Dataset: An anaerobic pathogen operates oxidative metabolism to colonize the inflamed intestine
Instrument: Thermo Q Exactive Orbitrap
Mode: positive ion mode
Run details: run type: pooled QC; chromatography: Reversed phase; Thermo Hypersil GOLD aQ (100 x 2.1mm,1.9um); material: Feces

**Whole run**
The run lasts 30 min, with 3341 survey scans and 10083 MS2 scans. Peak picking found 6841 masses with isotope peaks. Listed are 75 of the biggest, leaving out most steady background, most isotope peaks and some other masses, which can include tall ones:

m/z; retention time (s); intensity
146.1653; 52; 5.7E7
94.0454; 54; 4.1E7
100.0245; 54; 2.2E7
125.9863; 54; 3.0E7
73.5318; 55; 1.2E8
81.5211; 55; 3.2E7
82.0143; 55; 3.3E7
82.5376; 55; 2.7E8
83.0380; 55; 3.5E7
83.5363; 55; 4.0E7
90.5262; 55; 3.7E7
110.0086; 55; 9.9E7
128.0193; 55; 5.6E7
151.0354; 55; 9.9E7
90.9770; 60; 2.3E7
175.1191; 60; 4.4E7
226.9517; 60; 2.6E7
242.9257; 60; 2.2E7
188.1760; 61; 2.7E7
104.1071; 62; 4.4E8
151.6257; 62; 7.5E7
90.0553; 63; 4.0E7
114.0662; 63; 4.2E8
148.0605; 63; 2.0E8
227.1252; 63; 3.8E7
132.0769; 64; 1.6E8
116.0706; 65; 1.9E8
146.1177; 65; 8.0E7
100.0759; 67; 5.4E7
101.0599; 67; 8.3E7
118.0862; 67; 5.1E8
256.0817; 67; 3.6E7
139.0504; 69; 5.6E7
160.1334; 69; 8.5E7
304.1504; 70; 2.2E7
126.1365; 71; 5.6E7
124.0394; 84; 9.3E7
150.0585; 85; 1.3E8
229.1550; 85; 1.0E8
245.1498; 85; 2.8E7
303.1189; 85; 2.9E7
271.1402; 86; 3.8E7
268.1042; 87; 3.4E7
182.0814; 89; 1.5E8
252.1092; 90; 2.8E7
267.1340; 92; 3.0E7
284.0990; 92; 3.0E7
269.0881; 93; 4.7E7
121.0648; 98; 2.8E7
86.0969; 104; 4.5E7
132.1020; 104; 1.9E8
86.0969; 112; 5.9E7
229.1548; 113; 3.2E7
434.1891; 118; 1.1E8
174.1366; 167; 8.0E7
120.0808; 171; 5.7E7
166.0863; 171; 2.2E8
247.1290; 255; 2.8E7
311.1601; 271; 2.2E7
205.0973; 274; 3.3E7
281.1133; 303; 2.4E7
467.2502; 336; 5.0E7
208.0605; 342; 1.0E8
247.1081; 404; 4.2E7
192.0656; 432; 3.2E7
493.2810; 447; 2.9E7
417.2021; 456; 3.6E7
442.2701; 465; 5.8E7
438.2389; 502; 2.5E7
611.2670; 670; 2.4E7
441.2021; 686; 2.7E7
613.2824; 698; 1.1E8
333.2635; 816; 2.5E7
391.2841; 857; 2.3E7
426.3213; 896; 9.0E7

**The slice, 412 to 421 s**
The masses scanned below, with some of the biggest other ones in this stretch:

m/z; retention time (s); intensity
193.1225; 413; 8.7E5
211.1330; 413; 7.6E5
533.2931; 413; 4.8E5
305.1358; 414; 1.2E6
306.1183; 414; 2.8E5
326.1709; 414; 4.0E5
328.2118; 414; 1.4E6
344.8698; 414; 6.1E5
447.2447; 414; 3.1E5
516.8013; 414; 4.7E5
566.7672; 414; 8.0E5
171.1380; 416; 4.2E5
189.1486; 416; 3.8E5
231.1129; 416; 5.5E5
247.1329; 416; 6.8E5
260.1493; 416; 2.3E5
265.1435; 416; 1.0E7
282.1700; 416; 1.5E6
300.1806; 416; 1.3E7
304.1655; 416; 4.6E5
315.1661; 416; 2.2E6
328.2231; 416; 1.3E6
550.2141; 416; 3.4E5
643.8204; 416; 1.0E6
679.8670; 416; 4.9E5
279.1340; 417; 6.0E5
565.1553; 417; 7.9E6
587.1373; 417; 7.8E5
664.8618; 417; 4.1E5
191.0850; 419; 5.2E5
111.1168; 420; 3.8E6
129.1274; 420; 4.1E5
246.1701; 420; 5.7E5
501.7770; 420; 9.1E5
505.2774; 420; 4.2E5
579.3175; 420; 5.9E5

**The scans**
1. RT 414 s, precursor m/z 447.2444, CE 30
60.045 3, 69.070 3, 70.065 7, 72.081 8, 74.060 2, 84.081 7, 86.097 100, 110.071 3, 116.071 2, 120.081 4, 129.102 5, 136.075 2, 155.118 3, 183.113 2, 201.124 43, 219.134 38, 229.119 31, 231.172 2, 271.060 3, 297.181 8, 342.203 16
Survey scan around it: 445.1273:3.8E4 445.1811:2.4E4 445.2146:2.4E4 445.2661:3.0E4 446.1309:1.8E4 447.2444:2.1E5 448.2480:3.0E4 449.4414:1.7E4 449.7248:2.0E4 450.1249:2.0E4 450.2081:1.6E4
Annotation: [M+H]+ of C19H34N4O8; a weak lead is Asp-Leu-Leu-Ser, CC(C)CC(NC(=O)C(N)CC(=O)O)C(=O)NC(CC(C)C)C(=O)NC(CO)C(=O)O or something close to it. Estimated probability 0.52. Likely class: Polypeptides.
Assigned peaks:
- 70.065 C4H8N+
- 72.081 C4H10N+
- 84.081 C5H10N+
- 86.097 C5H12N+
- 120.081 C8H10N+
- 129.102 C6H13N2O+
- 201.124 C9H17N2O3+
- 219.134 C9H19N2O4+
- 229.119 C10H17N2O4+
- 297.181 C15H25N2O4+
- 342.203 C16H28N3O5+

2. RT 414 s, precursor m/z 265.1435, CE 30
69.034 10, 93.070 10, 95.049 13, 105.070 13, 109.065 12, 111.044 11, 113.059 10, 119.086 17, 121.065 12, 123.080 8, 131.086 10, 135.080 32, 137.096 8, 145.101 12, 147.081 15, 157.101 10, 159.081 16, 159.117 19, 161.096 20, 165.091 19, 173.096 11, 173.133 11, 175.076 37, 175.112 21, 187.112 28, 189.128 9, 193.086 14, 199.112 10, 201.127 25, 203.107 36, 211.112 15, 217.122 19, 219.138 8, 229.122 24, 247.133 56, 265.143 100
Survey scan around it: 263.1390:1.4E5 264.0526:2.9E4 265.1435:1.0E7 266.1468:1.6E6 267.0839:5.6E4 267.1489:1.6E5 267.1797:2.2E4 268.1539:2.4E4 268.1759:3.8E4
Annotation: The ion is C15H21O4+. Estimated probability 1.00.
Assigned peaks:
- 69.034 C4H5O+
- 93.070 C7H9+
- 95.049 C6H7O+
- 105.070 C8H9+
- 109.065 C7H9O+
- 111.044 C6H7O2+
- 113.059 C6H9O2+
- 119.086 C9H11+
- 121.065 C8H9O+
- 123.080 C8H11O+
- 131.086 C10H11+
- 135.080 C9H11O+
- 137.096 C9H13O+
- 145.101 C11H13+
- 147.081 C10H11O+
- 157.101 C12H13+
- 159.081 C11H11O+
- 159.117 C12H15+
- 161.096 C11H13O+
- 165.091 C10H13O2+
- 173.096 C12H13O+ (loss of C3H8O3)
- 173.133 C13H17+ (loss of C2H4O4)
- 175.076 C11H11O2+ (loss of C4H10O2)
- 175.112 C12H15O+ (loss of C3H6O3)
- 187.112 C13H15O+ (loss of C2H6O3)
- 189.128 C13H17O+ (loss of C2H4O3)
- 193.086 C11H13O3+ (loss of C4H8O)
- 199.112 C14H15O+
- 201.127 C14H17O+ (loss of CH2O2 + H2O)
- 203.107 C13H15O2+ (loss of C2H6O2)
- 211.112 C15H15O+ (loss of 3 H2O)
- 217.122 C14H17O2+ (loss of CH4O2)
- 219.138 C14H19O2+ (loss of CH2O2)
- 229.122 C15H17O2+ (loss of 2 H2O)
- 247.133 C15H19O3+ (loss of H2O)
- 265.143 precursor

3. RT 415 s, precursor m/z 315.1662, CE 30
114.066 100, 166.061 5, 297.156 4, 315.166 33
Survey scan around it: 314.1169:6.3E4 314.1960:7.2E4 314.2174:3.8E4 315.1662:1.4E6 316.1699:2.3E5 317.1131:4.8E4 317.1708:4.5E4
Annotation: Likely formula C13H22N4O5 ([M+H]+, ion C13H23N4O5+). Estimated probability 0.86.
Assigned peaks:
- 114.066 C4H8N3O+
- 166.061 C7H8N3O2+
- 315.166 precursor

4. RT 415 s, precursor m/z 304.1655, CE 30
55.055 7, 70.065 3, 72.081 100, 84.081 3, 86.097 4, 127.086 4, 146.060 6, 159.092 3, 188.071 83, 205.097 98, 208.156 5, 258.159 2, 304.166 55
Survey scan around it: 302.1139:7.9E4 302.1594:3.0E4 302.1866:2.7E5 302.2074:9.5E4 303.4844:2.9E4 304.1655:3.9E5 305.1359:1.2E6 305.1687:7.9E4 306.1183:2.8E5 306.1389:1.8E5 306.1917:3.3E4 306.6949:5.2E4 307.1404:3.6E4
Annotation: [M+H]+, C16H21N3O3, CC(C)C(N)C(=O)NC(Cc1c[nH]c2ccccc12)C(=O)O, Val-trp [level 2] A positional isomer or stereoisomer could give the same spectrum. Class: Carboxylic acids and derivatives.
Assigned peaks:
- 55.055 C4H7+
- 70.065 C4H8N+
- 72.081 C4H10N+ valine immonium
- 84.081 C5H10N+
- 86.097 C5H12N+
- 127.086 C6H11N2O+
- 146.060 C9H8NO+
- 159.092 C10H11N2+ tryptophan immonium
- 188.071 C11H10NO2+ from *C(Cc1c[nH]c2ccccc12)C(=O)O
- 205.097 C11H13N2O2+ from *NC(Cc1c[nH]c2ccccc12)C(=O)O
- 304.166 precursor

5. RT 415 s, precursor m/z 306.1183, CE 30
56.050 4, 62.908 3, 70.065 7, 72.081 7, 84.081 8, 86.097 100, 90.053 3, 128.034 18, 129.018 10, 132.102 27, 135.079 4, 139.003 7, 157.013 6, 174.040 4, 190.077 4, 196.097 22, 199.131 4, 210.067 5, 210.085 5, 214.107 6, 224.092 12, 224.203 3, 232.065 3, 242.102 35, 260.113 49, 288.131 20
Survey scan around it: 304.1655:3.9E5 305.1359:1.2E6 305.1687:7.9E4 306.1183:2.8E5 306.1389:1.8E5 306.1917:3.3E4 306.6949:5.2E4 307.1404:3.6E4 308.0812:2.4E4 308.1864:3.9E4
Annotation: The ion is C12H20NO8+. Estimated probability 1.00. Likely class: Carboxylic acids and derivatives.
Assigned peaks:
- 70.065 C4H8N+
- 72.081 C4H10N+
- 84.081 C5H10N+
- 86.097 C5H12N+
- 128.034 C5H6NO3+
- 129.018 C5H5O4+
- 132.102 C6H14NO2+
- 157.013 C6H5O5+
- 196.097 C10H14NO3+
- 214.107 C10H16NO4+ (loss of C2H4O4)
- 224.092 C11H14NO4+
- 242.102 C11H16NO5+ (loss of CH2O2 + H2O)
- 260.113 C11H18NO6+ (loss of CH2O2)

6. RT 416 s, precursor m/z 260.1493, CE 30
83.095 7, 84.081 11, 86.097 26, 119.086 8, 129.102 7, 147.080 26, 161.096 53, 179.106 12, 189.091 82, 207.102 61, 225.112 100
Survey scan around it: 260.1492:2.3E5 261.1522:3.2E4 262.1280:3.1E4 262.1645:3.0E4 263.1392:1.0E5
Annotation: The ion is C12H22NO5+. Estimated probability 1.00.
Assigned peaks:
- 119.086 C9H11+
- 147.080 C10H11O+
- 161.096 C11H13O+
- 179.106 C11H15O2+
- 189.091 C12H13O2+
- 207.102 C12H15O3+ (loss of 2 H2O + NH3)
- 225.112 C12H17O4+ (loss of H2O + NH3)

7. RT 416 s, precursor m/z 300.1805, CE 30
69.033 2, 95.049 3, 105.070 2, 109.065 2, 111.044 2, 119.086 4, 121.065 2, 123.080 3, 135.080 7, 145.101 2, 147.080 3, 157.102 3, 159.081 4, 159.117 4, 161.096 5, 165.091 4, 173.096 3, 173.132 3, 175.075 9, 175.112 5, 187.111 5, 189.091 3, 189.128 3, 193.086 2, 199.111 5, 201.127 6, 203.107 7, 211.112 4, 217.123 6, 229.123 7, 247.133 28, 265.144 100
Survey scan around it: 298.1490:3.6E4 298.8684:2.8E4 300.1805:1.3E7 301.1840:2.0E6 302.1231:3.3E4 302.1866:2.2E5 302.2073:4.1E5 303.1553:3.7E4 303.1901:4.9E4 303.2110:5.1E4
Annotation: The ion is C15H26NO5+. Estimated probability 1.00.
Assigned peaks:
- 135.080 C9H11O+
- 161.096 C11H13O+
- 165.091 C10H13O2+
- 175.112 C12H15O+
- 187.111 C13H15O+
- 199.111 C14H15O+
- 201.127 C14H17O+
- 203.107 C13H15O2+
- 211.112 C15H15O+
- 217.123 C14H17O2+
- 229.123 C15H17O2+
- 247.133 C15H19O3+ (loss of 2 H2O + NH3)
- 265.144 C15H21O4+ (loss of H2O + NH3)

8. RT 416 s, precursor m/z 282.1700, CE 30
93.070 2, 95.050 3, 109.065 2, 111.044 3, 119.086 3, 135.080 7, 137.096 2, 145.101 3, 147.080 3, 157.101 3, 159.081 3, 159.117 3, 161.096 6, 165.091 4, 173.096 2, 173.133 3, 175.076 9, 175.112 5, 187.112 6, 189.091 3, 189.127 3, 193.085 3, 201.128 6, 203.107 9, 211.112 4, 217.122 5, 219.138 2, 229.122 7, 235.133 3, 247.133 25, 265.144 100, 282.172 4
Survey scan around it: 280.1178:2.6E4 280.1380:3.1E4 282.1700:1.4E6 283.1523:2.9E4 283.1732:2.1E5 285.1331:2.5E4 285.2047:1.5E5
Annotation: Elutes with scan 2, and the two masses fit one molecule, C15H20O4, as [M+H]+ there and [M+NH4]+ here. So this ion is probably C15H24NO4+.
Assigned peaks:
- 135.080 C9H11O+
- 161.096 C11H13O+
- 165.091 C10H13O2+
- 175.112 C12H15O+
- 187.112 C13H15O+
- 201.128 C14H17O+
- 203.107 C13H15O2+
- 217.122 C14H17O2+
- 229.122 C15H17O2+ (loss of 2 H2O + NH3)
- 247.133 C15H19O3+ (loss of H2O + NH3)
- 265.144 C15H21O4+ (loss of NH3)
- 282.172 precursor

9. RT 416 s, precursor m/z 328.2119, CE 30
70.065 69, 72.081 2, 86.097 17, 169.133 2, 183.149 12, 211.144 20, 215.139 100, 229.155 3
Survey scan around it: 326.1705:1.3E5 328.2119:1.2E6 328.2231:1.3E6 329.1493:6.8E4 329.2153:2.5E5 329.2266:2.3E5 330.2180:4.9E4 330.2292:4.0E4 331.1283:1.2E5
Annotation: Small ions: 86.097 C5H12N+, 70.065 C4H8N+. Commonly read as 86.097 (leucine or isoleucine immonium), 70.065 (proline immonium), though other structures fit. The spectrum may be mixed.

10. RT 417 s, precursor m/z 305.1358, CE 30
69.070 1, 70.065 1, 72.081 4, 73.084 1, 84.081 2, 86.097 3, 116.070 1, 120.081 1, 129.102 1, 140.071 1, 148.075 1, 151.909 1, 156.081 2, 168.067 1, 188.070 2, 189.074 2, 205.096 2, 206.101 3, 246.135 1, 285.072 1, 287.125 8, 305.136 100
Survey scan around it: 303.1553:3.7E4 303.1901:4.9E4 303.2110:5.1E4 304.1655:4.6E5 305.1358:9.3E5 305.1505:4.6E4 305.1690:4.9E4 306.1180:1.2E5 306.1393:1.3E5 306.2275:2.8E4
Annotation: Elutes with scan 7, and together they fit one molecule, C15H22O5, as [M+NH4]+ there and [M+Na]+ here. Without that clue: Formula only (level 4): C13H16N6O3, [M+H]+.
Assigned peaks:
- 69.070 C5H9+
- 70.065 C4H8N+
- 72.081 C4H10N+
- 84.081 C5H10N+
- 86.097 C5H12N+
- 120.081 C8H10N+
- 129.102 C6H13N2O+
- 140.071 C7H10NO2+
- 148.075 C9H10NO+
- 205.096 C9H11N5O+•
- 246.135 C12H16N5O+ (loss of CHNO2)
- 287.125 C13H15N6O2+ (loss of H2O)
- 305.136 precursor

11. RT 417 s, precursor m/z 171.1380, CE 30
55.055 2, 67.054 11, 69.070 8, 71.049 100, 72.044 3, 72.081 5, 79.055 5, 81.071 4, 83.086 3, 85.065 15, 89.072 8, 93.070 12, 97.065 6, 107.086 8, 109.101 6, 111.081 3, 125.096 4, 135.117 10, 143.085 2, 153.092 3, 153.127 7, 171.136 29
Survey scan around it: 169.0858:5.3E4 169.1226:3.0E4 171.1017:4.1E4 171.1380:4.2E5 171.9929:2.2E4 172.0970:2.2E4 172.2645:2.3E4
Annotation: The ion is C10H19O2+. Estimated probability 1.00.
Assigned peaks:
- 67.054 C5H7+
- 69.070 C5H9+
- 71.049 C4H7O+
- 79.055 C6H7+
- 85.065 C5H9O+ (loss of C5H10O)
- 93.070 C7H9+
- 97.065 C6H9O+ (loss of C4H10O)
- 107.086 C8H11+
- 109.101 C8H13+ (loss of C2H6O2)
- 135.117 C10H15+ (loss of 2 H2O)
- 153.127 C10H17O+ (loss of H2O)
- 171.136 precursor

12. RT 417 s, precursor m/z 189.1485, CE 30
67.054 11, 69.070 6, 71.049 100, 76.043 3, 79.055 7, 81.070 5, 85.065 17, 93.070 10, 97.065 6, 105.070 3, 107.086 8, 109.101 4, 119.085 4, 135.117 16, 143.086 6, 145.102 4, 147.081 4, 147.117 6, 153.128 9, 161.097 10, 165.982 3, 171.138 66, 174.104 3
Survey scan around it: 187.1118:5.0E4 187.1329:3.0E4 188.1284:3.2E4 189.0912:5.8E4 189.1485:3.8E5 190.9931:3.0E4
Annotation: Likely formula C10H20O3 ([M+H]+, ion C10H21O3+). Estimated probability 0.94.
Assigned peaks:
- 67.054 C5H7+
- 69.070 C5H9+
- 71.049 C4H7O+
- 79.055 C6H7+
- 81.070 C6H9+
- 85.065 C5H9O+
- 93.070 C7H9+
- 97.065 C6H9O+
- 107.086 C8H11+
- 109.101 C8H13+
- 119.085 C9H11+
- 135.117 C10H15+ (loss of 3 H2O)
- 153.128 C10H17O+ (loss of 2 H2O)
- 171.138 C10H19O2+ (loss of H2O)
Chance of each structure for C10H20O3 [M+H]+:
- 10-Hydroxydecanoic acid, O=C(O)CCCCCCCCCO: 0.06
- 2,6-Dimethyl-7-octene-2,3,6-triol, C=CC(C)(O)CCC(O)C(C)(C)O: 0.04
- none of these: 0.90

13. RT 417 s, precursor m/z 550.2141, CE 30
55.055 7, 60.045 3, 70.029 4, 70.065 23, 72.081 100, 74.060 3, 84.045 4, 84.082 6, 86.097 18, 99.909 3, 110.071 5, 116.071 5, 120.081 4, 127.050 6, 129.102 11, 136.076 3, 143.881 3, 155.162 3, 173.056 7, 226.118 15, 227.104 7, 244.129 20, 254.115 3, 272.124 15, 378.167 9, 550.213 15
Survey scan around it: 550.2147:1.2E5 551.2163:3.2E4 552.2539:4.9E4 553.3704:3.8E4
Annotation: Small ions: 173.056 C6H9N2O4+, 129.102 C6H13N2O+, 127.050 C5H7N2O2+, 116.071 C5H10NO2+, 110.071 C5H8N3+, 86.097 C5H12N+, 72.081 C4H10N+, 70.065 C4H8N+, 55.055 C4H7+. Commonly read as 86.097 (leucine or isoleucine immonium), 70.065 (proline immonium), though other structures fit.

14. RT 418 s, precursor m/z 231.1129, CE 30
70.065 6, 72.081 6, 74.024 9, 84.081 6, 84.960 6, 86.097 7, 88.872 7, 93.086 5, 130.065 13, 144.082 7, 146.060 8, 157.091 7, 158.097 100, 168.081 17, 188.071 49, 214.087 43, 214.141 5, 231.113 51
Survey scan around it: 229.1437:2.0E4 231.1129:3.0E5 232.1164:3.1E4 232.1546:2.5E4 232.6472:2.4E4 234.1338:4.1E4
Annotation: [M+H]+, C13H14N2O2, CC1NC(C(=O)O)Cc2c1[nH]c1ccccc21, Tetrahydroharman-3-carboxylic acid [level 2] Stereochemistry is not determined. Class: Alkaloids and derivatives / Harmala alkaloids.
Assigned peaks:
- 74.024 C2H4NO2+
- 130.065 C9H8N+ indolylmethyl (quinolinium)
- 144.082 C10H10N+ (loss of C3H5NO2)
- 146.060 C9H8NO+ (loss of C4H7NO)
- 158.097 C11H12N+ (loss of C2H3NO2)
- 168.081 C12H10N+ (loss of CH5NO2)
- 188.071 C11H10NO2+ (loss of C2H5N)
- 214.087 C13H12NO2+ (loss of NH3)
- 231.113 precursor

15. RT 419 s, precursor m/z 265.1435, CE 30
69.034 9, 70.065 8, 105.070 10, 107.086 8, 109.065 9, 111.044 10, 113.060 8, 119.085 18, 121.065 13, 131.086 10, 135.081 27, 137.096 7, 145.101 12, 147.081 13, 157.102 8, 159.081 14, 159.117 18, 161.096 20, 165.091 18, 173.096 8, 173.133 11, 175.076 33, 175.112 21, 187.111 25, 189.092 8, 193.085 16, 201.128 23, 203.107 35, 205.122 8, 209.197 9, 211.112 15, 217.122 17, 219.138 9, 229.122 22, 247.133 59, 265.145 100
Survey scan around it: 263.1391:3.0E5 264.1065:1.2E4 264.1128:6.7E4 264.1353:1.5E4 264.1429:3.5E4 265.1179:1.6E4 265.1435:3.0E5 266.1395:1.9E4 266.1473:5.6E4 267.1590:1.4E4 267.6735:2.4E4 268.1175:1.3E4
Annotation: Appears at about the same time as scan 8, and the two masses fit one molecule, C15H20O4, as [M+NH4]+ there and [M+H]+ here. Going by this scan only: Losses from the precursor: H2O to 247.133, 2 H2O to 229.122, CH2O2 + H2O to 201.128, C6H10O4 to 119.085. Small ions: 173.133 C13H17+, 159.117 C12H15+, 157.102 C12H13+, 145.101 C11H13+, 137.096 C9H13O+, 135.081 C9H11O+, 131.086 C10H11+, 121.065 C8H9O+, 119.085 C9H11+, 113.060 C6H9O2+, 111.044 C6H7O2+, 109.065 C7H9O+, 107.086 C8H11+, 105.070 C8H9+, 70.065 C4H8N+, 69.034 C4H5O+.

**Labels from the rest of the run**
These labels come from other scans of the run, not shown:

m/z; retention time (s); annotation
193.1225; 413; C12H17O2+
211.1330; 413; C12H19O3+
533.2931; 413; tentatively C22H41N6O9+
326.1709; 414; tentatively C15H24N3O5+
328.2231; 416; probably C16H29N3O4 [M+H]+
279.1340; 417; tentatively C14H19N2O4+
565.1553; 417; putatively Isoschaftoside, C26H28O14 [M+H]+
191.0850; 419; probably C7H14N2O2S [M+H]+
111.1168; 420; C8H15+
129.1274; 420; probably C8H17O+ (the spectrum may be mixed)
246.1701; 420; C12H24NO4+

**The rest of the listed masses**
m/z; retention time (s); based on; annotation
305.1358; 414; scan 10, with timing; probably C13H16N6O3 [M+H]+, though it may just be [M+Na]+ of the molecule that gives 300.1806 (C15H22O5)
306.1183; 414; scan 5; C12H20NO8+
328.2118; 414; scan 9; no label
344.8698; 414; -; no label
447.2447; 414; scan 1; tentatively Asp-Leu-Leu-Ser or an isomer, C19H34N4O8 [M+H]+
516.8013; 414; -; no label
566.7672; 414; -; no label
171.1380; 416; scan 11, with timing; probably [M+H-H2O]+ of the molecule that gives 189.1486 (C10H20O3)
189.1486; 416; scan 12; probably C10H20O3 [M+H]+
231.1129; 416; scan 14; putatively Tetrahydroharman-3-carboxylic acid, C13H14N2O2 [M+H]+
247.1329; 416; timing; probably [M+H-2H2O]+ of the molecule that gives 300.1806 (C15H22O5)
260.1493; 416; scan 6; C12H22NO5+
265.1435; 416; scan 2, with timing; probably [M+H-H2O]+ of the molecule that gives 300.1806 (C15H22O5)
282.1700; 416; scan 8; probably C15H20O4 [M+NH4]+
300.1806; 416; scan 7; C15H26NO5+, which with 265.1435 and 247.1329 fits [M+NH4]+ of C15H22O5
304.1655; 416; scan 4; putatively Val-trp, C16H21N3O3 [M+H]+
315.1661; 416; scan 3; probably C13H22N4O5 [M+H]+
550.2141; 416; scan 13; no label
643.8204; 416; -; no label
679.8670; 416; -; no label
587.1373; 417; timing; probably [M+Na]+ of the molecule that gives 565.1553 (putatively Isoschaftoside)
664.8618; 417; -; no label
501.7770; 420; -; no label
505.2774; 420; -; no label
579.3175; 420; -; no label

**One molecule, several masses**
- At 416 s, 2 masses probably come from one molecule, C10H20O3: 189.1486 [M+H]+ and 171.1380 [M+H-H2O]+.
- At 416 s, 3 masses probably come from one molecule, C15H22O5: 300.1806 [M+NH4]+, 265.1435 [M+H-H2O]+ and 247.1329 [M+H-2H2O]+.
- At 417 s, 2 masses probably come from one molecule, putatively Isoschaftoside (C26H28O14): 565.1553 [M+H]+ and 587.1373 [M+Na]+.